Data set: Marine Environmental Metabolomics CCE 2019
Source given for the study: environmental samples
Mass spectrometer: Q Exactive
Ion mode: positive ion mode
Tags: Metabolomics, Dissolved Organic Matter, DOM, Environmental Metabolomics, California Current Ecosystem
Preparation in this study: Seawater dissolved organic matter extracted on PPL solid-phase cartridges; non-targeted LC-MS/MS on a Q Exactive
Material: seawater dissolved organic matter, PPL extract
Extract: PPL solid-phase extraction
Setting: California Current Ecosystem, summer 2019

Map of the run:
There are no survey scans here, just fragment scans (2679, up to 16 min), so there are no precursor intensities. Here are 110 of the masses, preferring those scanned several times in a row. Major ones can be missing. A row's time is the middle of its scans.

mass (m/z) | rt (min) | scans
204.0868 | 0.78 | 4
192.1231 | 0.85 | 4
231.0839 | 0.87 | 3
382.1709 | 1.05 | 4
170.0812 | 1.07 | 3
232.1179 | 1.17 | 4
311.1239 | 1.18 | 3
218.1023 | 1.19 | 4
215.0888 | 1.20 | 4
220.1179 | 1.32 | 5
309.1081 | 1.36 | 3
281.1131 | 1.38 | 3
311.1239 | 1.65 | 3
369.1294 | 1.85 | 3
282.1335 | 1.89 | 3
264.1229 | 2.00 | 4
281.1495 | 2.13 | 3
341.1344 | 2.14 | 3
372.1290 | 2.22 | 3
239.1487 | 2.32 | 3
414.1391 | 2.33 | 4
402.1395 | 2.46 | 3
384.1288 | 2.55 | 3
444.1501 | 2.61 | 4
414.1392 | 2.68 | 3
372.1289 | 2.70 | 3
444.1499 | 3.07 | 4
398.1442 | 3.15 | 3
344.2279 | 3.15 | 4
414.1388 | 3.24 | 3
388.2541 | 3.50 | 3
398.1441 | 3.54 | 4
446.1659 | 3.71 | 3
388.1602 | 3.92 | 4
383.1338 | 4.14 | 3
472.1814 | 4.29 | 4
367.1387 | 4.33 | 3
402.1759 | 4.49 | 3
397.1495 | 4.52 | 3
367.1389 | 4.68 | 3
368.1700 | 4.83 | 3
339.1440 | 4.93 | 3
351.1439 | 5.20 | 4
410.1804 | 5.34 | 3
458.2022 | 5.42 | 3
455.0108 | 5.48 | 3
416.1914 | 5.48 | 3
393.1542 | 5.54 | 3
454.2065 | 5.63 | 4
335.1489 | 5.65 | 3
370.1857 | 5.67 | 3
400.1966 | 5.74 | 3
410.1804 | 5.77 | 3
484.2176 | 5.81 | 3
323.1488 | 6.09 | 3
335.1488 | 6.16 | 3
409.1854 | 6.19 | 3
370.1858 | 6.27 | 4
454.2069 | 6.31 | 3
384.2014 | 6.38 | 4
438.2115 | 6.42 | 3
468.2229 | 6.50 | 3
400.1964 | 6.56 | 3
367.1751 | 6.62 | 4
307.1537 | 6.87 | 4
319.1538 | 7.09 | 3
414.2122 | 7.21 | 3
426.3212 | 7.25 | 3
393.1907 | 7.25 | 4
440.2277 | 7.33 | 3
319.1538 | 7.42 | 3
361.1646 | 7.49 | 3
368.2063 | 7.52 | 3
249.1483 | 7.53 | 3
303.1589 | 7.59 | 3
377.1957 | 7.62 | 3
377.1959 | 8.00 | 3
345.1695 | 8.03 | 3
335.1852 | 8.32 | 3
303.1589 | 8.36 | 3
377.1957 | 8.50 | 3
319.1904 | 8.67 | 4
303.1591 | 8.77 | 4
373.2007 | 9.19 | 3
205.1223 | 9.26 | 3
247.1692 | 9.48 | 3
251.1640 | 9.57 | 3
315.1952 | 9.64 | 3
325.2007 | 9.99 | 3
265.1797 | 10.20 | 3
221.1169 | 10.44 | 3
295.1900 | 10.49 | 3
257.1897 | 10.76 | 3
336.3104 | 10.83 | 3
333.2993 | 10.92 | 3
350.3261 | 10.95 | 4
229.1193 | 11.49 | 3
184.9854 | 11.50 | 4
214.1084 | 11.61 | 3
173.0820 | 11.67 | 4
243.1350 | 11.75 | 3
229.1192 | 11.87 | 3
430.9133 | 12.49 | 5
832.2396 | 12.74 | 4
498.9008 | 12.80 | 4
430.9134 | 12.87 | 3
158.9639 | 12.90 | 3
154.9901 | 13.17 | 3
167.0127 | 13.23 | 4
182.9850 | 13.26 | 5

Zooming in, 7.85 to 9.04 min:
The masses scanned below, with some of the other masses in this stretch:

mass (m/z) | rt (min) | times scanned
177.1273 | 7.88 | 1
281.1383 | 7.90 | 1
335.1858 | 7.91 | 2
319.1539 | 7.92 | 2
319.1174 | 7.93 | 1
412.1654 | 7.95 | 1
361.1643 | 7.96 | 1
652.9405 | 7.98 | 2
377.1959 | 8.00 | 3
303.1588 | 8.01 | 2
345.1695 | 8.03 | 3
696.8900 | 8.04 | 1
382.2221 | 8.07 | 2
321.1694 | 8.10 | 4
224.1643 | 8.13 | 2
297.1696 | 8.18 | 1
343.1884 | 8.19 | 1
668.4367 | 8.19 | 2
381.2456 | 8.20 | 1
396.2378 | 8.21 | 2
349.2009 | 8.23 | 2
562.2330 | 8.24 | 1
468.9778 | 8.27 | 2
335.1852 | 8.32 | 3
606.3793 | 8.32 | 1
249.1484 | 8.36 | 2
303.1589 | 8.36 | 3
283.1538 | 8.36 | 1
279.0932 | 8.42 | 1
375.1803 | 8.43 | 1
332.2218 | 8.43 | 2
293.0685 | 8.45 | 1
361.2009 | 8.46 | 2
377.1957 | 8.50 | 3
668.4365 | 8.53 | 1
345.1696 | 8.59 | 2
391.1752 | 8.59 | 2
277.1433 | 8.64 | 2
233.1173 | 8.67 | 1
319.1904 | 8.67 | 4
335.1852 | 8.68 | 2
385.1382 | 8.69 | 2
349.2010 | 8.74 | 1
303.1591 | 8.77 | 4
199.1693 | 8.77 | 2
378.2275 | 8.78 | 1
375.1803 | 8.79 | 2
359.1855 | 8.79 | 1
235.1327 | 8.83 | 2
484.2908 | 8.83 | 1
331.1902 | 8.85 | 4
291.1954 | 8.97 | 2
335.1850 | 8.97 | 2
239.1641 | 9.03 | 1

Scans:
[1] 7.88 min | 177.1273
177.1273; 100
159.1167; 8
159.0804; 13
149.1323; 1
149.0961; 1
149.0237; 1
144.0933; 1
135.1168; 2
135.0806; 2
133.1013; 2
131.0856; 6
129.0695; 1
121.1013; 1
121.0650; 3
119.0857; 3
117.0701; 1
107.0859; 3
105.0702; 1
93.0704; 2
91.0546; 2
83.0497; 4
Ion formula C12H17O+; adduct and structure open.
Fragment ions: 177.1273 precursor | 149.1323 C11H17+ (loss of CO) | 149.0961 C10H13O+ (loss of C2H4) | 144.0933 C11H12+• | 135.1168 C10H15+ (loss of C2H2O) | 135.0806 C9H11O+ (loss of C3H6) | 131.0856 C10H11+ (loss of C2H6O) | 129.0695 C10H9+ | 121.0650 C8H9O+ (loss of C4H8) | 119.0857 C9H11+ (loss of C3H6O) | 117.0701 C9H9+ (loss of C3H8O) | 107.0859 C8H11+ (loss of C4H6O) | 105.0702 C8H9+ (loss of C4H8O) | 93.0704 C7H9+ (loss of C5H8O) | 91.0546 C7H7+ (loss of C5H10O) | 83.0497 C5H7O+ (loss of C7H10)

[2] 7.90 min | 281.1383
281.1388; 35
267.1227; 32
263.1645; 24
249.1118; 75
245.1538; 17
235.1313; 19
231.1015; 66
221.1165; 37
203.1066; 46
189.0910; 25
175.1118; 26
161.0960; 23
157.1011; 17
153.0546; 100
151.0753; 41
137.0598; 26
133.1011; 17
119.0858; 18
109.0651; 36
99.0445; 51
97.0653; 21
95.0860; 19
C15H21O5+; most likely C15H20O5 as [M+H]+. No structure assigned.
Fragment ions: 281.1388 precursor | 267.1227 C14H19O5+ (loss of CH2) | 249.1118 C14H17O4+ (loss of CH4O) | 231.1015 C14H15O3+ | 203.1066 C13H15O2+ (loss of C2H6O3) | 189.0910 C12H13O2+ (loss of C3H8O3) | 175.1118 C12H15O+ | 153.0546 C8H9O3+ | 151.0753 C9H11O2+ | 137.0598 C8H9O2+ | 119.0858 C9H11+ | 109.0651 C7H9O+ | 99.0445 C5H7O2+ | 97.0653 C6H9O+ | 95.0860 C7H11+

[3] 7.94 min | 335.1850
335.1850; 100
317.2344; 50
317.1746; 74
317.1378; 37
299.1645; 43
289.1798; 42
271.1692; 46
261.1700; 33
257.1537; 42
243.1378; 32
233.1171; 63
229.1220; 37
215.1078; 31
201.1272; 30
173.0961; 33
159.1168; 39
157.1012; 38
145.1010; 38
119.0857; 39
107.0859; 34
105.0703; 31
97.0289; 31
Ion formula C19H27O5+; adduct and structure open. This scan alone may not settle the call.
Fragment ions: 335.1850 precursor | 317.1746 C19H25O4+ (loss of H2O) | 299.1645 C19H23O3+ (loss of 2 H2O) | 289.1798 C18H25O3+ (loss of CH2O2) | 271.1692 C18H23O2+ (loss of CH2O2 + H2O) | 257.1537 C17H21O2+ (loss of C2H6O3) | 243.1378 C16H19O2+ (loss of C3H8O3) | 233.1171 C14H17O3+ | 229.1220 C15H17O2+ | 215.1078 C14H15O2+ | 201.1272 C14H17O+ | 119.0857 C9H11+ | 107.0859 C8H11+ | 105.0703 C8H9+ | 97.0289 C5H5O2+

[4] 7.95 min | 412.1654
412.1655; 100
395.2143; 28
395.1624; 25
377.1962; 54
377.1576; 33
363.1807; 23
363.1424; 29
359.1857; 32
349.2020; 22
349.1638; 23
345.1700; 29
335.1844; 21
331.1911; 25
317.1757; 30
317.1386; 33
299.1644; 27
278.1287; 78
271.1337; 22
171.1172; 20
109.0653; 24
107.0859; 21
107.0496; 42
Ion formula C25H22N3O3+; adduct and structure open. This scan alone may not settle the call.

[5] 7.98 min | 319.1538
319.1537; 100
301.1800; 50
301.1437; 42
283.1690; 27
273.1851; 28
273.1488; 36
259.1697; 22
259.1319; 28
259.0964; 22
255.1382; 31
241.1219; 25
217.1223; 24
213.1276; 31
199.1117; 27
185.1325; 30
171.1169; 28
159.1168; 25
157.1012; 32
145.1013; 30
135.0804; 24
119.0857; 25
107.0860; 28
Ion formula C18H23O5+; adduct and structure open.
Fragment ions: 319.1537 precursor | 301.1437 C18H21O4+ (loss of H2O) | 273.1488 C17H21O3+ (loss of CH2O2) | 259.0964 C15H15O4+ (loss of C3H8O) | 255.1382 C17H19O2+ (loss of CH2O2 + H2O) | 217.1223 C14H17O2+ | 213.1276 C15H17O+ | 199.1117 C14H15O+ | 185.1325 C14H17+ | 171.1169 C13H15+ | 135.0804 C9H11O+ | 119.0857 C9H11+ | 107.0860 C8H11+

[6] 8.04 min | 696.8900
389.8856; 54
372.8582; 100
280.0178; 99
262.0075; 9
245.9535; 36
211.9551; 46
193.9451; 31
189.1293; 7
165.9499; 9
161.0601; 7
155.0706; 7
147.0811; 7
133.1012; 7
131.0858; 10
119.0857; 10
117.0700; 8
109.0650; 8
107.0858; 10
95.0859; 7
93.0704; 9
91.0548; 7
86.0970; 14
By mass alone: 155.0706 C8H11O3+, 131.0858 C10H11+, 119.0857 C9H11+, 117.0700 C9H9+, 109.0650 C7H9O+, 107.0858 C8H11+, 95.0859 C7H11+, 93.0704 C7H9+, 91.0548 C7H7+, 86.0970 C5H12N+.

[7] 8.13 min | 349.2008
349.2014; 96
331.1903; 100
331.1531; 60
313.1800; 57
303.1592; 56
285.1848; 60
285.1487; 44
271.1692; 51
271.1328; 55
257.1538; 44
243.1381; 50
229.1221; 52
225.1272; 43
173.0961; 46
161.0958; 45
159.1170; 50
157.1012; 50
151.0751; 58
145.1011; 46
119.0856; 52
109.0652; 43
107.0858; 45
C20H29O5+; most likely C20H28O5 as [M+H]+. No structure assigned.
Fragment ions: 349.2014 precursor | 331.1903 C20H27O4+ (loss of H2O) | 313.1800 C20H25O3+ (loss of 2 H2O) | 303.1592 C18H23O4+ (loss of C2H6O) | 285.1848 C19H25O2+ (loss of CH2O2 + H2O) | 285.1487 C18H21O3+ | 271.1692 C18H23O2+ (loss of C2H6O3) | 271.1328 C17H19O3+ | 257.1538 C17H21O2+ (loss of C3H8O3) | 243.1381 C16H19O2+ | 229.1221 C15H17O2+ | 151.0751 C9H11O2+ | 119.0856 C9H11+ | 109.0652 C7H9O+ | 107.0858 C8H11+

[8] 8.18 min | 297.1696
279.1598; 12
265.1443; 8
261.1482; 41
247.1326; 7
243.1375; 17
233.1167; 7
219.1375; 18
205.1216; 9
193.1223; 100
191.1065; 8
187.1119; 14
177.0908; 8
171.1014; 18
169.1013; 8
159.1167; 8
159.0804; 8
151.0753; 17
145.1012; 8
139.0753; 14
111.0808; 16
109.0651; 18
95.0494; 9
C16H25O5+; most likely C16H24O5 as [M+H]+. No structure assigned.
Fragment ions: 279.1598 C16H23O4+ (loss of H2O) | 265.1443 C15H21O4+ (loss of CH4O) | 247.1326 C15H19O3+ | 193.1223 C12H17O2+ | 191.1065 C12H15O2+ | 187.1119 C13H15O+ | 177.0908 C11H13O2+ | 171.1014 C9H15O3+ | 169.1013 C13H13+ | 159.0804 C11H11O+ | 151.0753 C9H11O2+ | 139.0753 C8H11O2+ | 111.0808 C7H11O+ | 109.0651 C7H9O+ | 95.0494 C6H7O+

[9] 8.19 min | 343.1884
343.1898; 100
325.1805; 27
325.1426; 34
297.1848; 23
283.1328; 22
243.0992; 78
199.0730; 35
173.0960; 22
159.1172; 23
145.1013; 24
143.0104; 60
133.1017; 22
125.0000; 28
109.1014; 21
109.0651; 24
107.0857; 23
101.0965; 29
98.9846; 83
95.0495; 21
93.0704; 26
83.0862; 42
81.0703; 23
[M+H]+ of C14H31O7P; a weak lead is bis(2-butoxyethyl) 2-hydroxyethyl phosphate, CCCCOCCOP(=O)(OCCO)OCCOCCCC or something close to it.
Chance of each structure for C14H31O7P [M+H]+: bis(2-butoxyethyl) 2-hydroxyethyl phosphate, CCCCOCCOP(=O)(OCCO)OCCOCCCC 23% | something else 77%
Fragment ions: 343.1898 precursor | 243.0992 C8H20O6P+ | 199.0730 C6H16O5P+ | 143.0104 C2H8O5P+ | 125.0000 C2H6O4P+ | 109.1014 C8H13+ | 109.0651 C7H9O+ | 107.0857 C8H11+ | 101.0965 C6H13O+ | 98.9846 H4O4P+ | 95.0495 C6H7O+ | 93.0704 C7H9+ | 83.0862 C6H11+ | 81.0703 C6H9+

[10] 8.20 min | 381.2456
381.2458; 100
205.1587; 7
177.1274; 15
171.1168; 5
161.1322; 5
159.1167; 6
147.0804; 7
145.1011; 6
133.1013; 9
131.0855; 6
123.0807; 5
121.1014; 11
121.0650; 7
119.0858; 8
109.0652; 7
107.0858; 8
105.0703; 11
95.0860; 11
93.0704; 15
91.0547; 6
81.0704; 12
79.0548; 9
Ranked ion formulas (unconfirmed): C22H37O3S+ 0.51. Under C22H37O3S+: fragments: 205.1587 C14H21O+, 177.1274 C12H17O+, 171.1168 C13H15+, 161.1322 C12H17+, 147.0804 C10H11O+, 131.0855 C10H11+, 123.0807 C8H11O+, 121.0650 C8H9O+, 119.0858 C9H11+, 109.0652 C7H9O+, 107.0858 C8H11+, 105.0703 C8H9+, 95.0860 C7H11+, 93.0704 C7H9+, 91.0547 C7H7+, 81.0704 C6H9+, 79.0548 C6H7+.

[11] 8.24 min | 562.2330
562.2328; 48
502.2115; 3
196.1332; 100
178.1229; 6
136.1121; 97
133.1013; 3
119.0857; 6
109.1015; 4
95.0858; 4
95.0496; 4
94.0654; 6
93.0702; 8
Ranked ion formulas (unconfirmed): C21H40NO16+ 0.61; C34H32N3O5+ 0.35. Under C21H40NO16+: peaks explained: 196.1332 C11H18NO2+, 178.1229 C11H16NO+, 136.1121 C9H14N+, 119.0857 C9H11+, 95.0858 C7H11+, 94.0654 C6H8N+, 93.0702 C7H9+.

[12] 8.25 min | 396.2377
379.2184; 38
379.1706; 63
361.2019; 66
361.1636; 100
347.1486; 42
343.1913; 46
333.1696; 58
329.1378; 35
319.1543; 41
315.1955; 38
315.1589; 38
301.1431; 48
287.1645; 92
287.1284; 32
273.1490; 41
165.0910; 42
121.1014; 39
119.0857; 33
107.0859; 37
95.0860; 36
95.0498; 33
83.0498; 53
C21H34NO6+; most likely C21H30O6 as [M+NH4]+. No structure assigned.
Fragment ions: 361.2019 C21H29O5+ (loss of H2O + NH3) | 343.1913 C21H27O4+ (loss of 2 H2O + NH3) | 333.1696 C19H25O5+ | 319.1543 C18H23O5+ | 315.1955 C20H27O3+ | 315.1589 C19H23O4+ | 287.1645 C18H23O3+ | 165.0910 C10H13O2+ | 119.0857 C9H11+ | 107.0859 C8H11+ | 95.0860 C7H11+ | 95.0498 C6H7O+ | 83.0498 C5H7O+

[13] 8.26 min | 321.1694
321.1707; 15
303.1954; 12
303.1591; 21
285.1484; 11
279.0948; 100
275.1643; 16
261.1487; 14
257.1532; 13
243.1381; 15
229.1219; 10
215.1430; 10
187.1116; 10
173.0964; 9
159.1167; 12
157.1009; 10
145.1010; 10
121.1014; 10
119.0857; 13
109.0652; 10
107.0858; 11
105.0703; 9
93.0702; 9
C18H25O5+; most likely C18H24O5 as [M+H]+. No structure assigned.

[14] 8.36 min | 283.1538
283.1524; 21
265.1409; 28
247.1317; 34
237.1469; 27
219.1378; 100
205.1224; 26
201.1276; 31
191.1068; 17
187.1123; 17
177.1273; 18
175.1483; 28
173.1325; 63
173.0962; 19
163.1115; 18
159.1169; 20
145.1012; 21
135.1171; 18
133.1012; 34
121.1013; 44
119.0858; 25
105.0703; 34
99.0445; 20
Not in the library, but it fragments like Burrodin (C=C1C(=O)OC2CC(C)C3C(O)CC(=O)C3(C)CC12) offset by +18.0106 = +H2O. Ion formula C15H23O5+. The scaffold is a hypothesis.
Fragment ions: 283.1524 precursor | 219.1378 C14H19O2+ (loss of CH2O2 + H2O) | 205.1224 C13H17O2+ (loss of C2H6O3) | 201.1276 C14H17O+ | 191.1068 C12H15O2+ (loss of C3H8O3) | 187.1123 C13H15O+ | 177.1273 C12H17O+ | 173.1325 C13H17+ | 163.1115 C11H15O+ | 135.1171 C10H15+ | 119.0858 C9H11+ | 105.0703 C8H9+

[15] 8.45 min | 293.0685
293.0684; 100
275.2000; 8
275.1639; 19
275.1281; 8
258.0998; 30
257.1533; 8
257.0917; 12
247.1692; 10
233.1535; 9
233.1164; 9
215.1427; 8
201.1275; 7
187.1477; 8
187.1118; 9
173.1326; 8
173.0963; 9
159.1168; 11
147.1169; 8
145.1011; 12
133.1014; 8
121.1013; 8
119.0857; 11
Precursor loses HCl to 257.0917. By mass alone: 119.0857 C9H11+.

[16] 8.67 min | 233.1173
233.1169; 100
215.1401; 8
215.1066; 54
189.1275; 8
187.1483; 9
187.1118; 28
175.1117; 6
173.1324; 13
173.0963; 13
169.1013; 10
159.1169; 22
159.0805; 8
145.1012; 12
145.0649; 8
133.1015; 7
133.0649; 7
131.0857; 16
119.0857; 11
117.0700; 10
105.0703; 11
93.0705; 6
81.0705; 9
Ion formula C14H17O3+; adduct and structure open.
Fragment ions: 233.1169 precursor | 215.1066 C14H15O2+ (loss of H2O) | 189.1275 C13H17O+ (loss of CO2) | 187.1118 C13H15O+ (loss of CH2O2) | 175.1117 C12H15O+ (loss of C2H2O2) | 169.1013 C13H13+ (loss of CH2O2 + H2O) | 159.0805 C11H11O+ (loss of C3H6O2) | 145.0649 C10H9O+ (loss of C4H8O2) | 133.0649 C9H9O+ | 131.0857 C10H11+ | 119.0857 C9H11+ | 117.0700 C9H9+ | 105.0703 C8H9+ | 93.0705 C7H9+ | 81.0705 C6H9+

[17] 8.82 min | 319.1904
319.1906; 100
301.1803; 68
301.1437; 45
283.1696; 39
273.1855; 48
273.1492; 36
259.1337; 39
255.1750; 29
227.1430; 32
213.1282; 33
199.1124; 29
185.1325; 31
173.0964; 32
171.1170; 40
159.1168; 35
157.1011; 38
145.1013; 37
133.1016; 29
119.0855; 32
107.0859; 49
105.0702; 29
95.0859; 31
Ion formula C19H27O4+; adduct and structure open.
Fragment ions: 319.1906 precursor | 301.1803 C19H25O3+ (loss of H2O) | 283.1696 C19H23O2+ (loss of 2 H2O) | 273.1855 C18H25O2+ (loss of CH2O2) | 273.1492 C17H21O3+ (loss of C2H6O) | 259.1337 C16H19O3+ (loss of C3H8O) | 255.1750 C18H23O+ (loss of CH2O2 + H2O) | 227.1430 C16H19O+ (loss of C3H8O3) | 213.1282 C15H17O+ | 199.1124 C14H15O+ | 185.1325 C14H17+ | 171.1170 C13H15+ | 119.0855 C9H11+ | 107.0859 C8H11+ | 105.0702 C8H9+ | 95.0859 C7H11+

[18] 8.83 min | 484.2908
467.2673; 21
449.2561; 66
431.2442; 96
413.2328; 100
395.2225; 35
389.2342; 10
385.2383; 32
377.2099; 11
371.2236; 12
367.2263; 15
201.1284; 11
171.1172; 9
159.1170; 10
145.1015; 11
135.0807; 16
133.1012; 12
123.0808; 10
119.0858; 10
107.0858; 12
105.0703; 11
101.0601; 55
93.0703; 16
C25H42NO8+; most likely C25H38O8 as [M+NH4]+. No structure assigned.
Fragment ions: 449.2561 C25H37O7+ (loss of H2O + NH3) | 431.2442 C25H35O6+ (loss of 2 H2O + NH3) | 413.2328 C25H33O5+ | 395.2225 C25H31O4+ | 389.2342 C23H33O5+ | 385.2383 C24H33O4+ | 371.2236 C23H31O4+ | 201.1284 C14H17O+ | 171.1172 C13H15+ | 135.0807 C9H11O+ | 123.0808 C8H11O+ | 119.0858 C9H11+ | 107.0858 C8H11+ | 105.0703 C8H9+ | 101.0601 C5H9O2+ | 93.0703 C7H9+

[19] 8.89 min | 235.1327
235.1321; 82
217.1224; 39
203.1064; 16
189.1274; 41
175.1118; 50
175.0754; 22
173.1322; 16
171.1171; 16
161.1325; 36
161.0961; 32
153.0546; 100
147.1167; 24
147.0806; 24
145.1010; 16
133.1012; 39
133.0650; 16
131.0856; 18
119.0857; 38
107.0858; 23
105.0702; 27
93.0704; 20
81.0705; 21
Ion formula C14H19O3+; adduct and structure open.
Fragment ions: 235.1321 precursor | 217.1224 C14H17O2+ (loss of H2O) | 203.1064 C13H15O2+ (loss of CH4O) | 189.1274 C13H17O+ (loss of CH2O2) | 175.1118 C12H15O+ (loss of C2H4O2) | 175.0754 C11H11O2+ (loss of C3H8O) | 173.1322 C13H17+ (loss of CH2O3) | 171.1171 C13H15+ (loss of CH2O2 + H2O) | 161.1325 C12H17+ (loss of C2H2O3) | 153.0546 C8H9O3+ (loss of C6H10) | 147.1167 C11H15+ (loss of C3H4O3) | 147.0806 C10H11O+ (loss of C4H8O2) | 133.0650 C9H9O+ | 131.0856 C10H11+ | 119.0857 C9H11+ | 107.0858 C8H11+ | 105.0702 C8H9+ | 93.0704 C7H9+ | 81.0705 C6H9+

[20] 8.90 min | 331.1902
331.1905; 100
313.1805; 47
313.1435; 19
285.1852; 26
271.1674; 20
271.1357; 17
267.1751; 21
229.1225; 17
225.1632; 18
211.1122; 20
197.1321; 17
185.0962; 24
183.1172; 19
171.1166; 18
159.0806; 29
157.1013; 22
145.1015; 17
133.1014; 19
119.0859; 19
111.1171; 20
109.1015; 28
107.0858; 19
Ion formula C20H27O4+; adduct and structure open.
Fragment ions: 331.1905 precursor | 313.1805 C20H25O3+ (loss of H2O) | 285.1852 C19H25O2+ (loss of CH2O2) | 267.1751 C19H23O+ (loss of CH2O2 + H2O) | 229.1225 C15H17O2+ | 211.1122 C15H15O+ | 197.1321 C15H17+ | 185.0962 C13H13O+ | 183.1172 C14H15+ | 171.1166 C13H15+ | 159.0806 C11H11O+ | 119.0859 C9H11+ | 111.1171 C8H15+ | 109.1015 C8H13+ | 107.0858 C8H11+

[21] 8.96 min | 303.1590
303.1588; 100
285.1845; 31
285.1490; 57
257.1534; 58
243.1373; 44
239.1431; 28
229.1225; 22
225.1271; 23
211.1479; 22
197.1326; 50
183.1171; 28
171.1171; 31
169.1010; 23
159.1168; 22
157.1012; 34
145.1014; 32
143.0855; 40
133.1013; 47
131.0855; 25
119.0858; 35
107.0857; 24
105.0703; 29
Ion formula C18H23O4+; adduct and structure open.
Fragment ions: 303.1588 precursor | 285.1490 C18H21O3+ (loss of H2O) | 257.1534 C17H21O2+ (loss of CH2O2) | 239.1431 C17H19O+ (loss of CH2O2 + H2O) | 229.1225 C15H17O2+ (loss of C3H6O2) | 225.1271 C16H17O+ (loss of C2H6O3) | 211.1479 C16H19+ (loss of C2H4O4) | 197.1326 C15H17+ | 183.1171 C14H15+ | 171.1171 C13H15+ | 169.1010 C13H13+ | 143.0855 C11H11+ | 131.0855 C10H11+ | 119.0858 C9H11+ | 107.0857 C8H11+ | 105.0703 C8H9+

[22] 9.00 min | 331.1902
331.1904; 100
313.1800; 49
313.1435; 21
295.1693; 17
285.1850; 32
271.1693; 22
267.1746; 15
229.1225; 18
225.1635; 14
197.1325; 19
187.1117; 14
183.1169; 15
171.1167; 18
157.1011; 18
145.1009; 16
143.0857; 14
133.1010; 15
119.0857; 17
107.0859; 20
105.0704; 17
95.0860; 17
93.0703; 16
Ion formula C20H27O4+; adduct and structure open.
Fragment ions: 331.1904 precursor | 313.1800 C20H25O3+ (loss of H2O) | 295.1693 C20H23O2+ (loss of 2 H2O) | 285.1850 C19H25O2+ (loss of CH2O2) | 271.1693 C18H23O2+ (loss of C2H4O2) | 267.1746 C19H23O+ (loss of CH2O2 + H2O) | 229.1225 C15H17O2+ | 225.1635 C17H21+ | 197.1325 C15H17+ | 187.1117 C13H15O+ | 183.1169 C14H15+ | 171.1167 C13H15+ | 143.0857 C11H11+ | 119.0857 C9H11+ | 107.0859 C8H11+ | 105.0704 C8H9+ | 95.0860 C7H11+ | 93.0703 C7H9+

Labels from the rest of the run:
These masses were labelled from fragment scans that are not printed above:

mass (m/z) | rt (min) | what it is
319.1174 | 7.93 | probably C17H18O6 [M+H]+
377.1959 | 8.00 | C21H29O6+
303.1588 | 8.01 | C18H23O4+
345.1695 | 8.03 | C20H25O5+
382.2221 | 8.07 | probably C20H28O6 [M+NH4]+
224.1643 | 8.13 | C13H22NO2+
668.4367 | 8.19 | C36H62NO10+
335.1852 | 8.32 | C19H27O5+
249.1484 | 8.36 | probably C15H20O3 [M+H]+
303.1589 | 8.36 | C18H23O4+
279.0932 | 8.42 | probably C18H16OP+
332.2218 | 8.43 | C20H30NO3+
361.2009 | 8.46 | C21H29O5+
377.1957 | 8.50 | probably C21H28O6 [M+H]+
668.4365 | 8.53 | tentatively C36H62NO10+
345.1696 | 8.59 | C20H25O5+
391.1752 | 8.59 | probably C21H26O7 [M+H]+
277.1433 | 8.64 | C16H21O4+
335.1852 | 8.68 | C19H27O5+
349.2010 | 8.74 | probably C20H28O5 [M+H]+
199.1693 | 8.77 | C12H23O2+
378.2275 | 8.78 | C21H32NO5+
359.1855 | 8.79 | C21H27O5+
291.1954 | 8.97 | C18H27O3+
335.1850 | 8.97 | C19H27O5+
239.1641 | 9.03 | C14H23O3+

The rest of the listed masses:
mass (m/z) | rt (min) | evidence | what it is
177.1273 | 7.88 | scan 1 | C12H17O+
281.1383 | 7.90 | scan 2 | probably C15H20O5 [M+H]+
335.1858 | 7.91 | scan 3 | probably C19H27O5+
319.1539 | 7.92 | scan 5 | C18H23O5+
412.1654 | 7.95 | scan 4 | probably C25H22N3O3+
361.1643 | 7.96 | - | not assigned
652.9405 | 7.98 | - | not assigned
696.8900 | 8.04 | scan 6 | not assigned
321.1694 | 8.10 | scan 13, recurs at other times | probably C18H24O5 [M+H]+ (perhaps background, or a peak's tail)
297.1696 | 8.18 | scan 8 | probably C16H24O5 [M+H]+
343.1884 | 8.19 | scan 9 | tentatively bis(2-butoxyethyl) 2-hydroxyethyl phosphate or an isomer, C14H31O7P [M+H]+, usually a lab contaminant
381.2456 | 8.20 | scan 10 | not assigned
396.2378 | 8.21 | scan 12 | probably C21H30O6 [M+NH4]+
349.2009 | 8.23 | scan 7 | probably C20H28O5 [M+H]+
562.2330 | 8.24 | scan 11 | not assigned
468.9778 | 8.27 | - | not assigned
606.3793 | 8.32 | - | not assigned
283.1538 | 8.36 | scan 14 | C15H23O5+
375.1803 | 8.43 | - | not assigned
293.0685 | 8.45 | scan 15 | not assigned
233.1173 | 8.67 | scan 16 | C14H17O3+
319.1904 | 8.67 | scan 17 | C19H27O4+
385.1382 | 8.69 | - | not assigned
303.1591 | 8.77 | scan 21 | C18H23O4+
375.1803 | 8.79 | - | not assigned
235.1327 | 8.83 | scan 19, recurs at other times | C14H19O3+ (perhaps background, or a peak's tail)
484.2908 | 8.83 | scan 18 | probably C25H38O8 [M+NH4]+
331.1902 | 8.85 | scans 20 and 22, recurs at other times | C20H27O4+ (perhaps background, or a peak's tail)